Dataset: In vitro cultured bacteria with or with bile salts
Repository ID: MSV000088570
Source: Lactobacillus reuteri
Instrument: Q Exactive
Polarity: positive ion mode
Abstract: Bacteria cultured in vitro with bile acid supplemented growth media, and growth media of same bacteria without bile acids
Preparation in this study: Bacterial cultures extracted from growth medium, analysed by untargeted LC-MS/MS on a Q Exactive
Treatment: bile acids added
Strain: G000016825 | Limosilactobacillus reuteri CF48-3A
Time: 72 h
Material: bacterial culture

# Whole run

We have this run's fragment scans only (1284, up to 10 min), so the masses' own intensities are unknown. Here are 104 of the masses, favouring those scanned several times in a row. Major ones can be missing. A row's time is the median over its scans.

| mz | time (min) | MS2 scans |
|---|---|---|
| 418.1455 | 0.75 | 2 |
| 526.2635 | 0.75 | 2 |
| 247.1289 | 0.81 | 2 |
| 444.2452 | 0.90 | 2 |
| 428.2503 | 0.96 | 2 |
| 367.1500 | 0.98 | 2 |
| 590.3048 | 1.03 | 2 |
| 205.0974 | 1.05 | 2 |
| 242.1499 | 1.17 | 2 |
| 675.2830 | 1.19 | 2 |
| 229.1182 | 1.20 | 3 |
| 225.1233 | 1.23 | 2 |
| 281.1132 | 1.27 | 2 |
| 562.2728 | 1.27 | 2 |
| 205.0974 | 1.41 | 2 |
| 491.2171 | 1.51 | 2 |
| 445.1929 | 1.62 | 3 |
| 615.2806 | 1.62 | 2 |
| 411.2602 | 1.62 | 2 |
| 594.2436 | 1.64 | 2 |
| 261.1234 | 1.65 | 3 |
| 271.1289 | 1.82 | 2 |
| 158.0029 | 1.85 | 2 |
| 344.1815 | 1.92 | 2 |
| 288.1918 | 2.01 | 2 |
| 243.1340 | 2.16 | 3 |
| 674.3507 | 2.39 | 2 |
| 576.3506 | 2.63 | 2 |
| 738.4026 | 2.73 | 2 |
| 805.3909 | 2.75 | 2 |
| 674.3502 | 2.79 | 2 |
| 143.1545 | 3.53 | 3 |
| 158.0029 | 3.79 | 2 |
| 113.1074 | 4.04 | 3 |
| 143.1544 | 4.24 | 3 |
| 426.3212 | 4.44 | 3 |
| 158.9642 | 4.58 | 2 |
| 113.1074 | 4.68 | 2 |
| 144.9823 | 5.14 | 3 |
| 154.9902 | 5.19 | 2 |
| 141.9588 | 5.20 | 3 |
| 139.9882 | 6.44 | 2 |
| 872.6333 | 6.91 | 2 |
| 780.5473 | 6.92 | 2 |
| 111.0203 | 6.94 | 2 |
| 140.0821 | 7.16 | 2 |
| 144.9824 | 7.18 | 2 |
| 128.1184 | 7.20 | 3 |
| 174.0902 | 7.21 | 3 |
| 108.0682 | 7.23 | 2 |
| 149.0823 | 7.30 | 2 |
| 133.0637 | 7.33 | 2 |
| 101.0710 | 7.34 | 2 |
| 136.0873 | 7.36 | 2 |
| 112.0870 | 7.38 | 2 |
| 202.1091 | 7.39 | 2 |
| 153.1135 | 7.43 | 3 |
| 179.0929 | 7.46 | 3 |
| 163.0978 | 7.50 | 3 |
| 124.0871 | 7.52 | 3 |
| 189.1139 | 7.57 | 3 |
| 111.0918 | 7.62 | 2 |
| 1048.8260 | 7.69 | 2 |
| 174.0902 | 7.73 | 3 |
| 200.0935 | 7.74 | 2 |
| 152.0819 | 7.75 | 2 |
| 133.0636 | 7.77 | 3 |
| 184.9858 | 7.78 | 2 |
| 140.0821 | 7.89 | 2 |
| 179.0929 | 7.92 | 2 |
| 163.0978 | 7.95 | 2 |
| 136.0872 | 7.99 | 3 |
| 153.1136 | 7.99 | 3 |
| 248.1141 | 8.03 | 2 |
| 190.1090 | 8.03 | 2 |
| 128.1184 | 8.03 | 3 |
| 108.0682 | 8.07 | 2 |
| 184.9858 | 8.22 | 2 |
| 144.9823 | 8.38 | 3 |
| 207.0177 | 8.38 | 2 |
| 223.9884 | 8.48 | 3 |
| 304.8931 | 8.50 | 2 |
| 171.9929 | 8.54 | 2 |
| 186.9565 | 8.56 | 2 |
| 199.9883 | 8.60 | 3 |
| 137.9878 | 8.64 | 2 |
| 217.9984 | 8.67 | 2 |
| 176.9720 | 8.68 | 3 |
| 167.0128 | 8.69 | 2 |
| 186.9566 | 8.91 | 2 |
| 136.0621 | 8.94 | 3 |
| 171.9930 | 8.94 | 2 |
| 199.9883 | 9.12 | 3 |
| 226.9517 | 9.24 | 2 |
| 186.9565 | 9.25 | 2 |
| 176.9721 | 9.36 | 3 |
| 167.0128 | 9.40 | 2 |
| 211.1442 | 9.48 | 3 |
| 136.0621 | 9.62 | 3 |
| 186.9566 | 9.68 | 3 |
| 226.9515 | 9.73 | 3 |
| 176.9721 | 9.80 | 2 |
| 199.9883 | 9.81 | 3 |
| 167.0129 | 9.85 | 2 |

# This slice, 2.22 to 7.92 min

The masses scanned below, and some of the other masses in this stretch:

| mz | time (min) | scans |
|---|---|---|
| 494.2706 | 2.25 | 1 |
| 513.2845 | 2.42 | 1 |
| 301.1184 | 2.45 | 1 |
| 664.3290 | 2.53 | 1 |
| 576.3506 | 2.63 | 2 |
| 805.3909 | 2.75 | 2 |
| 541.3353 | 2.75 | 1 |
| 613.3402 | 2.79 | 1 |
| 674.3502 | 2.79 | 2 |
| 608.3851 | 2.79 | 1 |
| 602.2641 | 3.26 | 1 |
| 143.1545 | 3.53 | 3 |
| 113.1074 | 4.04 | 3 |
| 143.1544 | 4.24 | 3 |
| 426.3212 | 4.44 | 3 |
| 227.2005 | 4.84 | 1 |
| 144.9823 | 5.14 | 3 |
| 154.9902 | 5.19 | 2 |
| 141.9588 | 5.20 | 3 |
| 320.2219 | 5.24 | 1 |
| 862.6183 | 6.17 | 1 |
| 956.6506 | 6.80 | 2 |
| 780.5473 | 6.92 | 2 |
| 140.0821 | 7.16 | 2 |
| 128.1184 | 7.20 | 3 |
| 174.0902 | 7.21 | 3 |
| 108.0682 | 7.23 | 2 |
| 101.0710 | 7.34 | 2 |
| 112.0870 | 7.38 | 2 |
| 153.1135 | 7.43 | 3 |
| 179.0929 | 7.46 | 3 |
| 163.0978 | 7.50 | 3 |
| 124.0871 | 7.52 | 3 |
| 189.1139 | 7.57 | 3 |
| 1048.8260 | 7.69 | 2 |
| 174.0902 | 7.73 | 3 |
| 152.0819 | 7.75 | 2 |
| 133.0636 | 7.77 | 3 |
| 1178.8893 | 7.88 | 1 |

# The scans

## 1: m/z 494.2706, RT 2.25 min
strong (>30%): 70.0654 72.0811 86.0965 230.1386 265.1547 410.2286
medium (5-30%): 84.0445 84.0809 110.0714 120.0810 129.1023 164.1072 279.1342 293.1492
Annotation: By mass alone: 164.1072 C10H14NO+, 129.1023 C6H13N2O+, 120.0810 C8H10N+, 110.0714 C5H8N3+, 86.0965 C5H12N+, 84.0809 C5H10N+, 84.0445 C4H6NO+, 72.0811 C4H10N+, 70.0654 C4H8N+. Possible markers: 120.0810 (phenylalanine immonium), 110.0714 (histidine immonium), 86.0965 (leucine or isoleucine immonium). Ranked ion formulas (unconfirmed): C21H40N3O10+ 0.36.

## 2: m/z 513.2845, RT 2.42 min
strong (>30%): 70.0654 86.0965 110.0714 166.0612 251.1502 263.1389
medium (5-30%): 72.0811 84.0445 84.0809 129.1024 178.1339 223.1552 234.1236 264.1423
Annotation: Tentatively Angiotensin I/II (5-8), CCC(C)C(N)C(=O)NC(Cc1cnc[nH]1)C(=O)N1CCCC1C(=O)NC(Cc1ccccc1)C(=O)O or a related isomer (C26H36N6O5, [M+H]+).
Assigned peaks:
m/z 263.1389 C14H19N2O3+
m/z 251.1502 C12H19N4O2+
m/z 234.1236 C12H16N3O2+
m/z 223.1552 C11H19N4O+
m/z 178.1339 C10H16N3+
m/z 166.0612 C7H8N3O2+
m/z 129.1024 C6H13N2O+
m/z 110.0714 C5H8N3+
m/z 86.0965 C5H12N+
m/z 84.0809 C5H10N+
m/z 84.0445 C4H6NO+
m/z 72.0811 C4H10N+
m/z 70.0654 C4H8N+

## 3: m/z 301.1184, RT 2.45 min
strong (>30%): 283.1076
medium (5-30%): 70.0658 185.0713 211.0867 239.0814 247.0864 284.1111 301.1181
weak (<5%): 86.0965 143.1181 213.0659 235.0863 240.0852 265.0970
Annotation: [M+H]+ of C16H16N2O4; best candidate, uncertain: 3,4,5-trihydroxy-1-(9H-pyrido[3,4-b]indol-1-yl)pentan-1-one, O=C(CC(O)C(O)CO)c1nccc2c1[nH]c1ccccc12. Likely class: Harmala alkaloids.
Candidates for C16H16N2O4 [M+H]+, with the chance of each:
3,4,5-trihydroxy-1-(9H-pyrido[3,4-b]indol-1-yl)pentan-1-one, O=C(CC(O)C(O)CO)c1nccc2c1[nH]c1ccccc12 0.62
3,4,5-trihydroxy-2-(9H-pyrido[3,4-b]indol-1-yl)pentanal, O=CC(c1nccc2c1[nH]c1ccccc12)C(O)C(O)CO 0.03
other 0.35
Assigned peaks:
m/z 301.1181 precursor
m/z 283.1076 C16H15N2O3+ loss of H2O
m/z 265.0970 C16H13N2O2+ loss of 2 H2O
m/z 247.0864 C16H11N2O+ loss of 3 H2O
m/z 239.0814 C14H11N2O2+ loss of C2H6O2
m/z 211.0867 C13H11N2O+ loss of C3H6O3
m/z 185.0713 C11H9N2O+
m/z 70.0658 C4H8N+

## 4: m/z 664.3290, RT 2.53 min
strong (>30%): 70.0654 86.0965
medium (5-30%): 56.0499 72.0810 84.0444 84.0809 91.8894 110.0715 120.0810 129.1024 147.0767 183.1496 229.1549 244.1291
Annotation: Likely formula C28H47N7O10 ([M+Na]+, ion C28H47N7NaO10+). This ion alone may not settle the call.
Assigned peaks:
m/z 229.1549 C11H21N2O3+
m/z 183.1496 C10H19N2O+
m/z 147.0767 C5H11N2O3+
m/z 129.1024 C6H13N2O+
m/z 120.0810 C8H10N+
m/z 110.0715 C5H8N3+
m/z 86.0965 C5H12N+
m/z 84.0809 C5H10N+
m/z 84.0444 C4H6NO+
m/z 72.0810 C4H10N+
m/z 70.0654 C4H8N+
m/z 56.0499 C3H6N+

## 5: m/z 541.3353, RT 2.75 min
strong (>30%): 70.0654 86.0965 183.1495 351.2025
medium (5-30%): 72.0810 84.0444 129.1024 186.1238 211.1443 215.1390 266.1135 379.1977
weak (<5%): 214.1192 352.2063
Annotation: Ion formula probably C25H45N6O7+. This ion alone may not settle the call.
Assigned peaks:
m/z 379.1977 C18H27N4O5+
m/z 351.2025 C17H27N4O4+
m/z 266.1135 C12H16N3O4+
m/z 215.1390 C10H19N2O3+
m/z 211.1443 C11H19N2O2+
m/z 186.1238 C8H16N3O2+
m/z 183.1495 C10H19N2O+
m/z 129.1024 C6H13N2O+
m/z 86.0965 C5H12N+
m/z 84.0444 C4H6NO+
m/z 72.0810 C4H10N+
m/z 70.0654 C4H8N+

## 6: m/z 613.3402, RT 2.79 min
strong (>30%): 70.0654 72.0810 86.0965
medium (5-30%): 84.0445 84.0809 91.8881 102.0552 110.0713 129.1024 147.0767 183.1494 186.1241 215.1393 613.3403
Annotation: By mass alone: 147.0767 C5H11N2O3+, 129.1024 C6H13N2O+, 110.0713 C5H8N3+, 102.0552 C4H8NO2+, 86.0965 C5H12N+, 84.0809 C5H10N+, 84.0445 C4H6NO+, 72.0810 C4H10N+, 70.0654 C4H8N+. Possible markers: 86.0965 (leucine or isoleucine immonium), 70.0654 (proline immonium).

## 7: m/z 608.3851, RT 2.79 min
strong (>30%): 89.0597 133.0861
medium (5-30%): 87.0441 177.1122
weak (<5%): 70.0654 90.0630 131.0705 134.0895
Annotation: Formula C26H54O14, ion [M+NH4]+. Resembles HO-PEG13-OH (OCCOCCOCCOCCOCCOCCOCCOCCOCCOCCOCCOCCOCCO) but not peak for peak; possibly an isomer.
Assigned peaks:
m/z 177.1122 C8H17O4+
m/z 133.0861 C6H13O3+
m/z 89.0597 C4H9O2+
m/z 87.0441 C4H7O2+

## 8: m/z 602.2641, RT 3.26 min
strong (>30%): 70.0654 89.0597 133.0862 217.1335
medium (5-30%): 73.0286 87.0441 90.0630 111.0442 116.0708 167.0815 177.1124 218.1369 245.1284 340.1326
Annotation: Likely formula C29H39N5O7S ([M+H]+, ion C29H40N5O7S+).
Candidates for C29H39N5O7S [M+H]+, with the chance of each:
CSCCC(NC(=O)C1CCC(=O)N1)C(=O)N1CCCC1C(=O)NC(Cc1ccccc1)C(=O)N1CCCC1C(=O)O (in silico) 0.14
other 0.86
Assigned peaks:
m/z 340.1326 C15H22N3O4S+
m/z 245.1284 C14H17N2O2+
m/z 217.1335 C13H17N2O+
m/z 167.0815 C8H11N2O2+
m/z 116.0708 C5H10NO2+
m/z 111.0442 C6H7O2+
m/z 87.0441 C4H7O2+
m/z 73.0286 C3H5O2+
m/z 70.0654 C4H8N+

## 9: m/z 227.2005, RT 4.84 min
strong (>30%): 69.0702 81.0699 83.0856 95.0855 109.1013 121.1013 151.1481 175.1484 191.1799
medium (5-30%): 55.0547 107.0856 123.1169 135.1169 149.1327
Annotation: Likely formula C14H26O2 ([M+H]+, ion C14H27O2+).
Assigned peaks:
m/z 191.1799 C14H23+ loss of 2 H2O
m/z 175.1484 C13H19+
m/z 151.1481 C11H19+ loss of C3H8O2
m/z 149.1327 C11H17+
m/z 123.1169 C9H15+
m/z 121.1013 C9H13+
m/z 109.1013 C8H13+
m/z 107.0856 C8H11+
m/z 95.0855 C7H11+
m/z 83.0856 C6H11+
m/z 81.0699 C6H9+
m/z 69.0702 C5H9+
m/z 55.0547 C4H7+

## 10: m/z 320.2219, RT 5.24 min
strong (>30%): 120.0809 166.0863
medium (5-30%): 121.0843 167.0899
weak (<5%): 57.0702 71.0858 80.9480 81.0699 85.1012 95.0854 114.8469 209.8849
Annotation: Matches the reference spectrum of Phe-C10:0. Formula C19H29NO3, ion [M+H]+, structure CCCCCCCCCC(=O)NC(Cc1ccccc1)C(=O)O.
Assigned peaks:
m/z 166.0863 C9H12NO2+ (*NC(Cc1ccccc1)C(=O)O)
m/z 120.0809 C8H10N+ phenylalanine immonium
m/z 95.0854 C7H11+
m/z 85.1012 C6H13+
m/z 81.0699 C6H9+
m/z 71.0858 C5H11+ (*CCCCC)
m/z 57.0702 C4H9+ (*CCCC)

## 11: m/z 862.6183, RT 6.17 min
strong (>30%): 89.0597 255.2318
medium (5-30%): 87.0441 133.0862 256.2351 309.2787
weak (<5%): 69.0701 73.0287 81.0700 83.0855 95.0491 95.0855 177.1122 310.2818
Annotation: By mass alone: 133.0862 C6H13O3+, 89.0597 C4H9O2+, 87.0441 C4H7O2+. Possible markers: 133.0862 (polyethylene glycol unit), 89.0597 (polyethylene glycol unit).

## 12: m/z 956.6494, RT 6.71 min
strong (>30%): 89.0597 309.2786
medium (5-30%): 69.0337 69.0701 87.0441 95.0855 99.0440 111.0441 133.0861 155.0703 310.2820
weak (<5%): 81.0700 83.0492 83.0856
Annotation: Ion formula C46H95NNaO17+; adduct and structure open. This ion alone may not settle the call.
Assigned peaks:
m/z 309.2786 C20H37O2+
m/z 155.0703 C8H11O3+
m/z 133.0861 C6H13O3+
m/z 111.0441 C6H7O2+
m/z 99.0440 C5H7O2+
m/z 95.0855 C7H11+
m/z 89.0597 C4H9O2+
m/z 87.0441 C4H7O2+
m/z 83.0856 C6H11+
m/z 83.0492 C5H7O+
m/z 81.0700 C6H9+
m/z 69.0701 C5H9+
m/z 69.0337 C4H5O+

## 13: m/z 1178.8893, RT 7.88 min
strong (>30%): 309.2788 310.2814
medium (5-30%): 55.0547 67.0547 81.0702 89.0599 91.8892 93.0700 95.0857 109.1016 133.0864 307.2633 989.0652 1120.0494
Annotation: By mass alone: 133.0864 C6H13O3+, 109.1016 C8H13+, 95.0857 C7H11+, 93.0700 C7H9+, 89.0599 C4H9O2+, 81.0702 C6H9+, 67.0547 C5H7+, 55.0547 C4H7+.

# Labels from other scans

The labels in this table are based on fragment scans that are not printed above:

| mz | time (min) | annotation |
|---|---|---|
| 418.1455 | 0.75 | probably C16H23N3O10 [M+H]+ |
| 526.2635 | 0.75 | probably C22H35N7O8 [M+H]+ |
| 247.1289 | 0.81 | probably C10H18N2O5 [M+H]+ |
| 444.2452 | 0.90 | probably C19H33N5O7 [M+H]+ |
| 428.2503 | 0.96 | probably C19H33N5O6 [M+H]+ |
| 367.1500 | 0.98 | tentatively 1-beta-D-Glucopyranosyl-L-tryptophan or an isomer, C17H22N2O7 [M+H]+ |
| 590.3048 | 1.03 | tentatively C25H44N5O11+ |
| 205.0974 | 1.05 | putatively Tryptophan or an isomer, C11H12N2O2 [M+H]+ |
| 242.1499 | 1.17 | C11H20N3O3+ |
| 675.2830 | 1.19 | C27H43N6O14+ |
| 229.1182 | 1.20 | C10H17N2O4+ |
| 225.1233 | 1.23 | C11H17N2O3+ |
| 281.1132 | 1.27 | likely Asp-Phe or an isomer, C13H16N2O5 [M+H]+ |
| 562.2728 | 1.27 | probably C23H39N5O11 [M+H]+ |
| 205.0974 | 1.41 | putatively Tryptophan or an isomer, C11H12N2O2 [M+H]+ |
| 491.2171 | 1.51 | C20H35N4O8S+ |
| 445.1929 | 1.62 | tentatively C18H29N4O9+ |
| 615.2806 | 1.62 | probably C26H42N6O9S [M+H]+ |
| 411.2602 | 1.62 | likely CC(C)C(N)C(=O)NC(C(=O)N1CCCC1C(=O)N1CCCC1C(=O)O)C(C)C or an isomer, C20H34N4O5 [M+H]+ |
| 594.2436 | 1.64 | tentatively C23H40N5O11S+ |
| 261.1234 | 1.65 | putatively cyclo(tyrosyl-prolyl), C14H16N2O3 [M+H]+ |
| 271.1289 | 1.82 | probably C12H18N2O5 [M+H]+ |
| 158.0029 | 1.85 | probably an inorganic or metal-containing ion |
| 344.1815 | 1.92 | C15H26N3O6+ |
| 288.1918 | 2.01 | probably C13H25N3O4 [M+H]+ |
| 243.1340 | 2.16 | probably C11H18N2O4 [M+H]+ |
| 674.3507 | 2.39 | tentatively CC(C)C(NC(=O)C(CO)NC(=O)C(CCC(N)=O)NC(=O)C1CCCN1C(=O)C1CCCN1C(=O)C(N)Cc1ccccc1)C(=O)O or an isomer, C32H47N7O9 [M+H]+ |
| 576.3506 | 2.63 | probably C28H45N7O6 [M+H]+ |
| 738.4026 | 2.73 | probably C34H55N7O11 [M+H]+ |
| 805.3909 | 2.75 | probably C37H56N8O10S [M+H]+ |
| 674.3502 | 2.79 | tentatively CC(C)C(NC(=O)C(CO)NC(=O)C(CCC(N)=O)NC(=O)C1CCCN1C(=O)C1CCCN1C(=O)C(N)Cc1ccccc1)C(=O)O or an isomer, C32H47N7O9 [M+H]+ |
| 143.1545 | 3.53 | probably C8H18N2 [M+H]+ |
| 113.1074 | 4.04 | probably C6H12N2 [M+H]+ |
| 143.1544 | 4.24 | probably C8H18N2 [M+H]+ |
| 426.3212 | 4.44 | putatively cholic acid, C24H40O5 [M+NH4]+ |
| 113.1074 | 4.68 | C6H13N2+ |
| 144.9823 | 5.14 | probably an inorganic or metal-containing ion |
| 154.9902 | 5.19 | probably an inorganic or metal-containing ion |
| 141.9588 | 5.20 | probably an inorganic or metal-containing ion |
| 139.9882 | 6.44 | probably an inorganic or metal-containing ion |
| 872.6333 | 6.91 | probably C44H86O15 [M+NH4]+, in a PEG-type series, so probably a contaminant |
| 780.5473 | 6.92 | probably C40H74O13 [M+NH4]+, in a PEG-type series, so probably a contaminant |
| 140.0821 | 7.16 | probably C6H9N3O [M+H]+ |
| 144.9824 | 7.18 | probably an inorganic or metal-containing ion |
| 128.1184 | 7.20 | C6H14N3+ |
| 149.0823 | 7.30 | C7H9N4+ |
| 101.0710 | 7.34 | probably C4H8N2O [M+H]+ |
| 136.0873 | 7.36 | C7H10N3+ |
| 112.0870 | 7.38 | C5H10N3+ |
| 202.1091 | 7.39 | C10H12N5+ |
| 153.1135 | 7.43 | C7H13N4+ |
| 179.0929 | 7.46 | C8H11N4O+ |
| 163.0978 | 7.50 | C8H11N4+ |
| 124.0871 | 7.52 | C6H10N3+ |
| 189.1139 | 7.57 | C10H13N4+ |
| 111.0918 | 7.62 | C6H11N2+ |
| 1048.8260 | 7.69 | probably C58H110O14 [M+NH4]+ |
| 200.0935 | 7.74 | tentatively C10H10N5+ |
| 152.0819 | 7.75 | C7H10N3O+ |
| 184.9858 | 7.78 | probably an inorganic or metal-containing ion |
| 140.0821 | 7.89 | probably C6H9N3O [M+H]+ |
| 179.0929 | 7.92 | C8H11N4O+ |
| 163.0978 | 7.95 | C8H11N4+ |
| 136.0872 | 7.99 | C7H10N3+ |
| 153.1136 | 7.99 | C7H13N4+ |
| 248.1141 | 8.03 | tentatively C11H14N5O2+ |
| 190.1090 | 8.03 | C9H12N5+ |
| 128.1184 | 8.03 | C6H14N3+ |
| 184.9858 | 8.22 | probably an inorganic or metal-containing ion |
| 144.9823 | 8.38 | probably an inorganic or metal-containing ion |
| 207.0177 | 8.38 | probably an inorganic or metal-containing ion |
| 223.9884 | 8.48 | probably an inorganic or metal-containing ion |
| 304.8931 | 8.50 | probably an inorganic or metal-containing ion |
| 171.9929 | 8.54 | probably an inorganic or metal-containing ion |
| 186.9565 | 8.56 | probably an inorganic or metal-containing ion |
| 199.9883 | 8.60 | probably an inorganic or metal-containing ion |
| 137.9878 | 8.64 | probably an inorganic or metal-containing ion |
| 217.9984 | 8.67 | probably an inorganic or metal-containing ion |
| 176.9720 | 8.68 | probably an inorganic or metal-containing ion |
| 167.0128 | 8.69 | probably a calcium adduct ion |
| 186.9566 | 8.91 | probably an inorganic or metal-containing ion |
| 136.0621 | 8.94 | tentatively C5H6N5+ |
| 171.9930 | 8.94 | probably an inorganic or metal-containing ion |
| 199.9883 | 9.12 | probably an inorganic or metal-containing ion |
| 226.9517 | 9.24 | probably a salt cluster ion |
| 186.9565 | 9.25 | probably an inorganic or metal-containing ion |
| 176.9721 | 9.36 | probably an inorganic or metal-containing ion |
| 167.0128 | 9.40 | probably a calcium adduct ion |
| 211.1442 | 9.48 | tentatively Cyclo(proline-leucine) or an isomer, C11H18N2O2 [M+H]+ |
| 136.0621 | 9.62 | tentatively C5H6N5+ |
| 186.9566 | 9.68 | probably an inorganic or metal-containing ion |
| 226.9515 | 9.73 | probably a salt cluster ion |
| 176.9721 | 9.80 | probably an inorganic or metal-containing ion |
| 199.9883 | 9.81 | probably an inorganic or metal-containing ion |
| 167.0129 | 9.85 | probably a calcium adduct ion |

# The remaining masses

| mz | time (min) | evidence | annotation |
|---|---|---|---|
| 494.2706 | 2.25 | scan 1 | unknown |
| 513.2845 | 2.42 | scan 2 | tentatively Angiotensin I/II (5-8) or an isomer, C26H36N6O5 [M+H]+ |
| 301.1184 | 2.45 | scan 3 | tentatively 3,4,5-trihydroxy-1-(9H-pyrido[3,4-b]indol-1-yl)pentan-1-one, C16H16N2O4 [M+H]+ |
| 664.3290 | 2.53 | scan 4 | probably C28H47N7O10 [M+Na]+ |
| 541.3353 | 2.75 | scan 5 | tentatively C25H45N6O7+ |
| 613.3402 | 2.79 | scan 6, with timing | probably [M+Na]+ of the molecule that gives 608.3851 (tentatively HO-PEG13-OH or an isomer), usually a lab contaminant |
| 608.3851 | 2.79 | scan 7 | tentatively HO-PEG13-OH or an isomer, C26H54O14 [M+NH4]+, usually a lab contaminant |
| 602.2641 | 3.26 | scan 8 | probably C29H39N5O7S [M+H]+ |
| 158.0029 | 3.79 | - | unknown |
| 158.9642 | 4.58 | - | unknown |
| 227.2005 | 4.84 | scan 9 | probably C14H26O2 [M+H]+ |
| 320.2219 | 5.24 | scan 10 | putatively Phe-C10:0, C19H29NO3 [M+H]+ |
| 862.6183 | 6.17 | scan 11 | unknown |
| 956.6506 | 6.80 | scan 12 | probably C46H95NNaO17+, in a PEG-type series, so probably a contaminant |
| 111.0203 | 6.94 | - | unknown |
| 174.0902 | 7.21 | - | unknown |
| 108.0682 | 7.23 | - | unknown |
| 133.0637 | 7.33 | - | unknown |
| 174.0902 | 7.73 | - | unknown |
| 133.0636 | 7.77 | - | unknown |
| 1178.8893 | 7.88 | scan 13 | unknown |
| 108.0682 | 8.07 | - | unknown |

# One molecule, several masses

- At 2.79 min, 2 masses probably come from one molecule, tentatively HO-PEG13-OH or an isomer (C26H54O14), usually a lab contaminant: 608.3851 [M+NH4]+ and 613.3402 [M+Na]+.